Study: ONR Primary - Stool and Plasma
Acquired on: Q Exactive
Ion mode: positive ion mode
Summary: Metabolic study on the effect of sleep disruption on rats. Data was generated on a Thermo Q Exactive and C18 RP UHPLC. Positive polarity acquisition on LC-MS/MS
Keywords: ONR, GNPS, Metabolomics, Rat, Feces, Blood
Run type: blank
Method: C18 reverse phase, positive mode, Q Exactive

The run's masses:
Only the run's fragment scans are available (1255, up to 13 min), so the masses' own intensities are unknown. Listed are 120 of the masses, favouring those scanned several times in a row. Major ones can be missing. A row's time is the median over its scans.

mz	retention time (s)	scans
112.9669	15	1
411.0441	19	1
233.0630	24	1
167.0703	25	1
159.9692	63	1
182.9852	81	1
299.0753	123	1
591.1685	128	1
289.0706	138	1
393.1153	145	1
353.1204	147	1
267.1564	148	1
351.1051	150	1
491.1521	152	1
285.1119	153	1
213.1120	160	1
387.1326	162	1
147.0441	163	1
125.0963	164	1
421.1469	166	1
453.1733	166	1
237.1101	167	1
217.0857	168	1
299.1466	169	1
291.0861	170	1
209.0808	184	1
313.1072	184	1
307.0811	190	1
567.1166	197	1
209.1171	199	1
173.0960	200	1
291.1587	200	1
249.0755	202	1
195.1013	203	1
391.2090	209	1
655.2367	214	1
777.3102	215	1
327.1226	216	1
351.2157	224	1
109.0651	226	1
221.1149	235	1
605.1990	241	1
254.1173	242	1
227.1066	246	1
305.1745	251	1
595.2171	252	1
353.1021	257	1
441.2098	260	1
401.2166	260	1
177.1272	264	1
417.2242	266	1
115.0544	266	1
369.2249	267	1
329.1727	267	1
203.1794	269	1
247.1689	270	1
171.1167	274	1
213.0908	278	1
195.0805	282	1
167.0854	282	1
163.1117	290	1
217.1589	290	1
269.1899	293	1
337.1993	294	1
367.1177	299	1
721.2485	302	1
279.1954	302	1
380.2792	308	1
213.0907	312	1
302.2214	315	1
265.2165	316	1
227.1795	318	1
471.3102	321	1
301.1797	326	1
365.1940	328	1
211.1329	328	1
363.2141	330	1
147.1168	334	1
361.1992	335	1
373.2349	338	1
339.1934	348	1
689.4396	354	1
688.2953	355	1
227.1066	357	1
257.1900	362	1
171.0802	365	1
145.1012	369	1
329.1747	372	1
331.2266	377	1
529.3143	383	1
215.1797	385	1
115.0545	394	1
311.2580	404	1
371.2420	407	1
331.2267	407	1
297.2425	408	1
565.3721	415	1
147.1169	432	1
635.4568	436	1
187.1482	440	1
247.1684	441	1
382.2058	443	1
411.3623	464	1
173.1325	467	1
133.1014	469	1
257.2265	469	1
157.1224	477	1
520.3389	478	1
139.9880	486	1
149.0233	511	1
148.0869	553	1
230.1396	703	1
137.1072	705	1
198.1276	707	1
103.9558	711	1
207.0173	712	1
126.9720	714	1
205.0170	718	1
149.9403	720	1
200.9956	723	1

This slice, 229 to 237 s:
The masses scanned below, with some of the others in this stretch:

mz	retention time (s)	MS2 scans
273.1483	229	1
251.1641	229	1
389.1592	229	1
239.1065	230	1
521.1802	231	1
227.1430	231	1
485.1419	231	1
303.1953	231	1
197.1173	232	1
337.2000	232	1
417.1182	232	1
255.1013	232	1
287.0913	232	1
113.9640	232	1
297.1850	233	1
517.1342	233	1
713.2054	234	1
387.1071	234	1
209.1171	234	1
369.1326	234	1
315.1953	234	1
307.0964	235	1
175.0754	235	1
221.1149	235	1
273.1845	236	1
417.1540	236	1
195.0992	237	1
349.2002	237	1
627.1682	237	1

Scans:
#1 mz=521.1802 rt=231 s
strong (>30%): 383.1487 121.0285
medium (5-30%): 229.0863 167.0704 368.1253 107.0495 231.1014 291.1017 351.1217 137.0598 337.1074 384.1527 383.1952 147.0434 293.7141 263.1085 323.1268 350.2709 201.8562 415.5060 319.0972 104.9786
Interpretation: Composition C29H29O9+; not identified further. Estimated probability 0.93.
Fragment ions: 107.0495 C7H7O+; 121.0285 C7H5O2+; 137.0598 C8H9O2+; 147.0434 C9H7O2+; 167.0704 C9H11O3+; 229.0863 C14H13O3+; 231.1014 C14H15O3+; 291.1017 C19H15O3+; 319.0972 C20H15O4+; 337.1074 C20H17O5+; 368.1253 C21H20O6+•; 383.1487 C22H23O6+

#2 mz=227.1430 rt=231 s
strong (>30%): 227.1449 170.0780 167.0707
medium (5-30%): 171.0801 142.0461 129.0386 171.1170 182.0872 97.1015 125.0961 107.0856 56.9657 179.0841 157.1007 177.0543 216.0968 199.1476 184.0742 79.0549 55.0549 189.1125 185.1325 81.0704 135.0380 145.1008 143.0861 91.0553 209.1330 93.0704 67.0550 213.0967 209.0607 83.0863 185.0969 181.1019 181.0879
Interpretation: Composition C16H19O+; not identified further. This scan alone may not settle the call.

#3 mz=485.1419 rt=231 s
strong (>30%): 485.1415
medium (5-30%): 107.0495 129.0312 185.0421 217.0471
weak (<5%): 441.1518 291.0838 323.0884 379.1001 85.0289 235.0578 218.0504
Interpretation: Likely formula C23H26O10 ([M+Na]+, ion C23H26NaO10+). Estimated probability 0.99.
Chance of each structure for C23H26O10 [M+Na]+: Populoside c, COc1cc(C=CC(=O)OCc2ccccc2OC2OC(CO)C(O)C(O)C2O)ccc1O (0.10); not listed (0.90)
Fragment ions: 107.0495 C7H7O+; 129.0312 C7H6NaO+; 185.0421 C6H10NaO5+; 217.0471 C10H10NaO4+; 291.0838 C13H16NaO6+; 323.0884 C17H16NaO5+; 379.1001 C16H20NaO9+; 441.1518 C22H26NaO8+ (CO2 lost); 485.1415 precursor

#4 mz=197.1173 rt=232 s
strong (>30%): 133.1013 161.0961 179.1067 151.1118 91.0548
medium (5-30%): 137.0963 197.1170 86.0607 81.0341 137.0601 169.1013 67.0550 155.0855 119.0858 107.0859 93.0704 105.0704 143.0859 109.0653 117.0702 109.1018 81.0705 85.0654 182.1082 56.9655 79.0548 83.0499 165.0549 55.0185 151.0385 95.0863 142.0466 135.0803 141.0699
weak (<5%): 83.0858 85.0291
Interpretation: Composition C11H17O3+; not identified further. Possibly formed in the source. Estimated probability 1.00.
Fragment ions: 55.0185 C3H3O+; 67.0550 C5H7+; 79.0548 C6H7+; 81.0341 C5H5O+; 81.0705 C6H9+; 83.0499 C5H7O+; 83.0858 C6H11+; 85.0291 C4H5O2+; 85.0654 C5H9O+; 91.0548 C7H7+; 93.0704 C7H9+; 95.0863 C7H11+; 105.0704 C8H9+ (C3H8O3 lost); 107.0859 C8H11+ (C3H6O3 lost); 109.0653 C7H9O+ (C4H8O2 lost); 109.1018 C8H13+ (C3H4O3 lost); 117.0702 C9H9+; 119.0858 C9H11+ (C2H6O3 lost); 133.1013 C10H13+ (CH2O2 + H2O lost); 135.0803 C9H11O+ (C2H6O2 lost); 137.0601 C8H9O2+ (C3H8O lost); 137.0963 C9H13O+ (C2H4O2 lost); 143.0859 C11H11+ (3 H2O lost); 151.1118 C10H15O+ (CH2O2 lost); 161.0961 C11H13O+ (2 H2O lost); 179.1067 C11H15O2+ (H2O lost); 197.1170 precursor

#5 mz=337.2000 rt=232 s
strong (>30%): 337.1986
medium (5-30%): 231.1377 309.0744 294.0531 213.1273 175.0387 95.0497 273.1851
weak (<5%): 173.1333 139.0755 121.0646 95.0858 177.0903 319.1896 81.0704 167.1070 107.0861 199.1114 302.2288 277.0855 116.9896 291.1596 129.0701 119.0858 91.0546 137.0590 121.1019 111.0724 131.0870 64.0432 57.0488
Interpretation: Precursor loses H2O to 319.1896, C2H6O to 291.1596, CH2O2 + H2O to 273.1851. By mass alone: 173.1333 C13H17+, 167.1070 C10H15O2+, 129.0701 C10H9+, 121.1019 C9H13+, 121.0646 C8H9O+, 119.0858 C9H11+, 107.0861 C8H11+, 95.0858 C7H11+, 95.0497 C6H7O+, 91.0546 C7H7+, 81.0704 C6H9+. No confident formula. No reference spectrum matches.

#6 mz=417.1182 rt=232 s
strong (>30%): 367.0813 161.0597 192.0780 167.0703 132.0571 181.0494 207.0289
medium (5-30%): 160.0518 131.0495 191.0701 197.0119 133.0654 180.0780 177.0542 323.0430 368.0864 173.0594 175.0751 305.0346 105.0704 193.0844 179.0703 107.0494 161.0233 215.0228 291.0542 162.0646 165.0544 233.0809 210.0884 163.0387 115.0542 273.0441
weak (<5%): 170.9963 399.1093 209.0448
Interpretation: [M+H]+ of C21H20O9; a weak lead is Cleomiscosin C, COc1cc(C2Oc3c(OC)cc4ccc(=O)oc4c3OC2CO)cc(OC)c1O or something close to it. Estimated probability 0.52. Class: Coumarinolignans.
Chance of each structure for C21H20O9 [M+H]+: Cleomiscosin C, COc1cc(C2Oc3c(OC)cc4ccc(=O)oc4c3OC2CO)cc(OC)c1O (0.23); Clemiscosin D, COc1cc(C2Oc3c(c(OC)cc4ccc(=O)oc34)OC2CO)cc(OC)c1O (0.10); Aleuritin, COc1cc(C2Oc3c(OC)cc4oc(=O)ccc4c3OC2CO)cc(OC)c1O (0.04); not listed (0.63)
Fragment ions: 105.0704 C8H9+; 107.0494 C7H7O+; 115.0542 C9H7+; 131.0495 C9H7O+; 132.0571 C9H8O+•; 133.0654 C9H9O+; 160.0518 C10H8O2+•; 161.0233 C9H5O3+; 161.0597 C10H9O2+; 163.0387 C9H7O3+; 165.0544 C9H9O3+; 167.0703 C9H11O3+; 173.0594 C11H9O2+; 175.0751 C11H11O2+; 177.0542 C10H9O3+; 179.0703 C10H11O3+; 180.0780 C10H12O3+•; 181.0494 C9H9O4+; 191.0701 C11H11O3+; 192.0780 C11H12O3+•; 207.0289 C10H7O5+; 209.0448 C10H9O5+; 233.0809 C13H13O4+; 367.0813 C20H15O7+; 399.1093 C21H19O8+ (H2O lost)

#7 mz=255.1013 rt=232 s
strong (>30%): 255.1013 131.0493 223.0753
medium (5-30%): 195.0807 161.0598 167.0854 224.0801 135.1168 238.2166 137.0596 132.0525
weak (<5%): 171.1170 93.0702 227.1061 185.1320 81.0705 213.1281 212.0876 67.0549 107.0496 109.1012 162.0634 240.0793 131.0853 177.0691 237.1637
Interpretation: Composition C16H15O3+; not identified further. Estimated probability 1.00.
Fragment ions: 67.0549 C5H7+; 81.0705 C6H9+; 93.0702 C7H9+; 107.0496 C7H7O+; 131.0493 C9H7O+; 137.0596 C8H9O2+; 161.0598 C10H9O2+ (C6H6O lost); 167.0854 C13H11+ (C3H4O3 lost); 171.1170 C13H15+ (C3O3 lost); 195.0807 C14H11O+ (C2H4O2 lost); 223.0753 C15H11O2+ (CH4O lost); 227.1061 C15H15O2+ (CO lost); 255.1013 precursor

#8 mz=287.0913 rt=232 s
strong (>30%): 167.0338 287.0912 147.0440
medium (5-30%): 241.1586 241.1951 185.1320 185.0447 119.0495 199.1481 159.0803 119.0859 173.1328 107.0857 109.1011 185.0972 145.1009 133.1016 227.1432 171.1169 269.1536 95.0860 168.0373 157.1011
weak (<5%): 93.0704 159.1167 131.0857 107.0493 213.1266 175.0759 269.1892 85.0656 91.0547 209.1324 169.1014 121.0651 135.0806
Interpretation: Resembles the [M+H]+ spectrum of 5-hydroxy-7-methoxy-2-phenyl-2,3-dihydrochromen-4-one (COc1cc(O)c2c(c1)OC(c1ccccc1)CC2=O, m/z 271.0965); the precursor differs by +O. So [M+H]+ of C16H14O5. Treat the relationship as a lead only.
Fragment ions: 85.0656 C5H9O+; 91.0547 C7H7+; 93.0704 C7H9+; 107.0493 C7H7O+; 107.0857 C8H11+; 119.0495 C8H7O+; 119.0859 C9H11+; 121.0651 C8H9O+; 131.0857 C10H11+; 135.0806 C9H11O+; 147.0440 C9H7O2+; 167.0338 C8H7O4+; 169.1014 C13H13+; 171.1169 C13H15+; 185.0447 C8H9O5+; 185.0972 C13H13O+; 287.0912 precursor

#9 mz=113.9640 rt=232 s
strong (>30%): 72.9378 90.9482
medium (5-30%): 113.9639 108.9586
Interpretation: Likely iron adduct ion: FeC2H4NO+. Estimated probability 0.97.

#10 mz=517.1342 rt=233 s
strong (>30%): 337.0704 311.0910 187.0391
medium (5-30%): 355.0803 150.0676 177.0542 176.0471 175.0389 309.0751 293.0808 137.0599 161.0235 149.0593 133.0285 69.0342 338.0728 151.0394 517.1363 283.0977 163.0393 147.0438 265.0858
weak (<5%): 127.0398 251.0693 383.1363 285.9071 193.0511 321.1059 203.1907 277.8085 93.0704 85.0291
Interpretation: Composition C25H25O12+; not identified further. Estimated probability 0.96.
Fragment ions: 69.0342 C4H5O+; 127.0398 C6H7O3+; 133.0285 C8H5O2+; 137.0599 C8H9O2+; 147.0438 C9H7O2+; 149.0593 C9H9O2+; 150.0676 C9H10O2+•; 151.0394 C8H7O3+; 161.0235 C9H5O3+; 163.0393 C9H7O3+; 175.0389 C10H7O3+; 176.0471 C10H8O3+•; 177.0542 C10H9O3+; 187.0391 C11H7O3+; 265.0858 C17H13O3+; 283.0977 C17H15O4+; 293.0808 C18H13O4+; 311.0910 C18H15O5+; 337.0704 C19H13O6+; 517.1363 precursor

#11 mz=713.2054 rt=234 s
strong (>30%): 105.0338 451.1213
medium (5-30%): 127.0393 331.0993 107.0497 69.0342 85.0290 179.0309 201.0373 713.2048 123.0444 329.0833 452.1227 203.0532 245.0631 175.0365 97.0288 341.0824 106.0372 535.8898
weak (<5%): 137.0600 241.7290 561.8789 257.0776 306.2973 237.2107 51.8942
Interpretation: By mass alone: 127.0393 C6H7O3+, 123.0444 C7H7O2+, 107.0497 C7H7O+, 97.0288 C5H5O2+, 85.0290 C4H5O2+. No confident formula. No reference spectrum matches.

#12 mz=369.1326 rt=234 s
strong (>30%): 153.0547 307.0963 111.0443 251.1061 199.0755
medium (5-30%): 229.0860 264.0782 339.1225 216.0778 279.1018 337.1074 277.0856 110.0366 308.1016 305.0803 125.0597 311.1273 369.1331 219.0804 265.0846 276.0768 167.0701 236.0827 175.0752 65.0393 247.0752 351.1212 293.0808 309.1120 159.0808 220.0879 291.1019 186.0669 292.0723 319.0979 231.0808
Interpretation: Likely formula C21H20O6 ([M+H]+, ion C21H21O6+). Estimated probability 0.81.
Fragment ions: 65.0393 C5H5+; 110.0366 C6H6O2+•; 111.0443 C6H7O2+; 125.0597 C7H9O2+; 153.0547 C8H9O3+; 159.0808 C11H11O+; 167.0701 C9H11O3+; 175.0752 C11H11O2+; 199.0755 C13H11O2+; 216.0778 C13H12O3+•; 219.0804 C16H11O+; 229.0860 C14H13O3+; 231.0808 C17H11O+; 247.0752 C17H11O2+; 251.1061 C17H15O2+; 264.0782 C17H12O3+•; 277.0856 C18H13O3+ (C3H8O3 lost); 279.1018 C18H15O3+ (C3H6O3 lost); 291.1019 C19H15O3+ (C2H6O3 lost); 293.0808 C18H13O4+ (C3H8O2 lost); 305.0803 C19H13O4+; 307.0963 C19H15O4+ (C2H6O2 lost); 309.1120 C19H17O4+ (C2H4O2 lost); 311.1273 C19H19O4+ (C2H2O2 lost); 319.0979 C20H15O4+; 337.1074 C20H17O5+ (CH4O lost); 339.1225 C20H19O5+ (CH2O lost); 369.1331 precursor

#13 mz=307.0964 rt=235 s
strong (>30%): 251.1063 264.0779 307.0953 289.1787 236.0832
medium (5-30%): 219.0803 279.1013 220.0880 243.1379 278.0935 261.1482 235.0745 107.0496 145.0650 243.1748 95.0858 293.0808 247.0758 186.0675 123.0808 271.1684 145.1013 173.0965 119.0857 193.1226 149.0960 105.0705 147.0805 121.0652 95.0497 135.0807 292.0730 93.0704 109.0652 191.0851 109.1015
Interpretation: Ion formula probably C19H15O4+. Estimated probability 0.90.
Fragment ions: 93.0704 C7H9+; 95.0497 C6H7O+; 105.0705 C8H9+; 107.0496 C7H7O+; 109.0652 C7H9O+; 121.0652 C8H9O+; 145.0650 C10H9O+; 186.0675 C12H10O2+•; 191.0851 C15H11+; 219.0803 C16H11O+ (C3H4O3 lost); 220.0880 C16H12O+•; 236.0832 C16H12O2+•; 247.0758 C17H11O2+ (C2H4O2 lost); 251.1063 C17H15O2+ (C2O2 lost); 264.0779 C17H12O3+•; 278.0935 C18H14O3+•; 279.1013 C18H15O3+ (CO lost); 293.0808 C18H13O4+ (CH2 lost); 307.0953 precursor

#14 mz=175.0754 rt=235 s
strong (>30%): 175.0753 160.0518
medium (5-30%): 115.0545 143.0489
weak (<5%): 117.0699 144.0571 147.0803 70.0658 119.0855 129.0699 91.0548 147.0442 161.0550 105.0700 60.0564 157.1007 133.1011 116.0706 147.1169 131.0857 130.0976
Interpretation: Composition C11H11O2+; not identified further. Estimated probability 1.00.
Fragment ions: 91.0548 C7H7+ (C4H4O2 lost); 105.0700 C8H9+ (C3H2O2 lost); 115.0545 C9H7+ (C2H4O2 lost); 117.0699 C9H9+ (C2H2O2 lost); 119.0855 C9H11+ (C2O2 lost); 129.0699 C10H9+ (CH2O2 lost); 143.0489 C10H7O+ (CH4O lost); 144.0571 C10H8O+•; 147.0442 C9H7O2+ (C2H4 lost); 147.0803 C10H11O+ (CO lost); 160.0518 C10H8O2+•; 175.0753 precursor

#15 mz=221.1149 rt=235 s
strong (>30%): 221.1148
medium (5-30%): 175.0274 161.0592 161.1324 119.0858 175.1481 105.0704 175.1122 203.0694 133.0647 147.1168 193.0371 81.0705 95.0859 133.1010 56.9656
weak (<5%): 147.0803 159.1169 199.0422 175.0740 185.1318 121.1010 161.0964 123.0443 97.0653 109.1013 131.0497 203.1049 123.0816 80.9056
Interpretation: Ion formula probably C11H18NaO3+. This spectrum alone may not be enough to confirm it.

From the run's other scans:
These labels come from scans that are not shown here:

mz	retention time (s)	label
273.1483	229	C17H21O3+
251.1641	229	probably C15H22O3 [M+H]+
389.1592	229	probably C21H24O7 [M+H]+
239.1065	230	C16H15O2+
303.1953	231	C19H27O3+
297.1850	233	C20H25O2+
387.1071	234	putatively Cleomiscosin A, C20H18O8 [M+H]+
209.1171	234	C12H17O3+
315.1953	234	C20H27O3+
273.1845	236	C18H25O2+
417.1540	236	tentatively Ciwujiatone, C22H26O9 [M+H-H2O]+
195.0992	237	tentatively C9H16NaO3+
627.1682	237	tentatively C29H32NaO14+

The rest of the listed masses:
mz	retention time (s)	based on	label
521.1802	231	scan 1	C29H29O9+
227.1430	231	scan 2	probably C16H19O+
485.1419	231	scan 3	probably C23H26O10 [M+Na]+
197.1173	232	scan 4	C11H17O3+
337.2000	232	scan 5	unknown
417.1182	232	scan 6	tentatively Cleomiscosin C or an isomer, C21H20O9 [M+H]+
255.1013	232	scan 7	C16H15O3+
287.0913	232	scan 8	probably C16H14O5 [M+H]+
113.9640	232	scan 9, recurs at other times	probably an iron adduct ion (perhaps background, or a peak's tail)
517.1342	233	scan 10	C25H25O12+
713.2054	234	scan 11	unknown
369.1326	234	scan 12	probably C21H20O6 [M+H]+
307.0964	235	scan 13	tentatively C19H15O4+
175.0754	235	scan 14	C11H11O2+
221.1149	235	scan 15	tentatively C11H18NaO3+
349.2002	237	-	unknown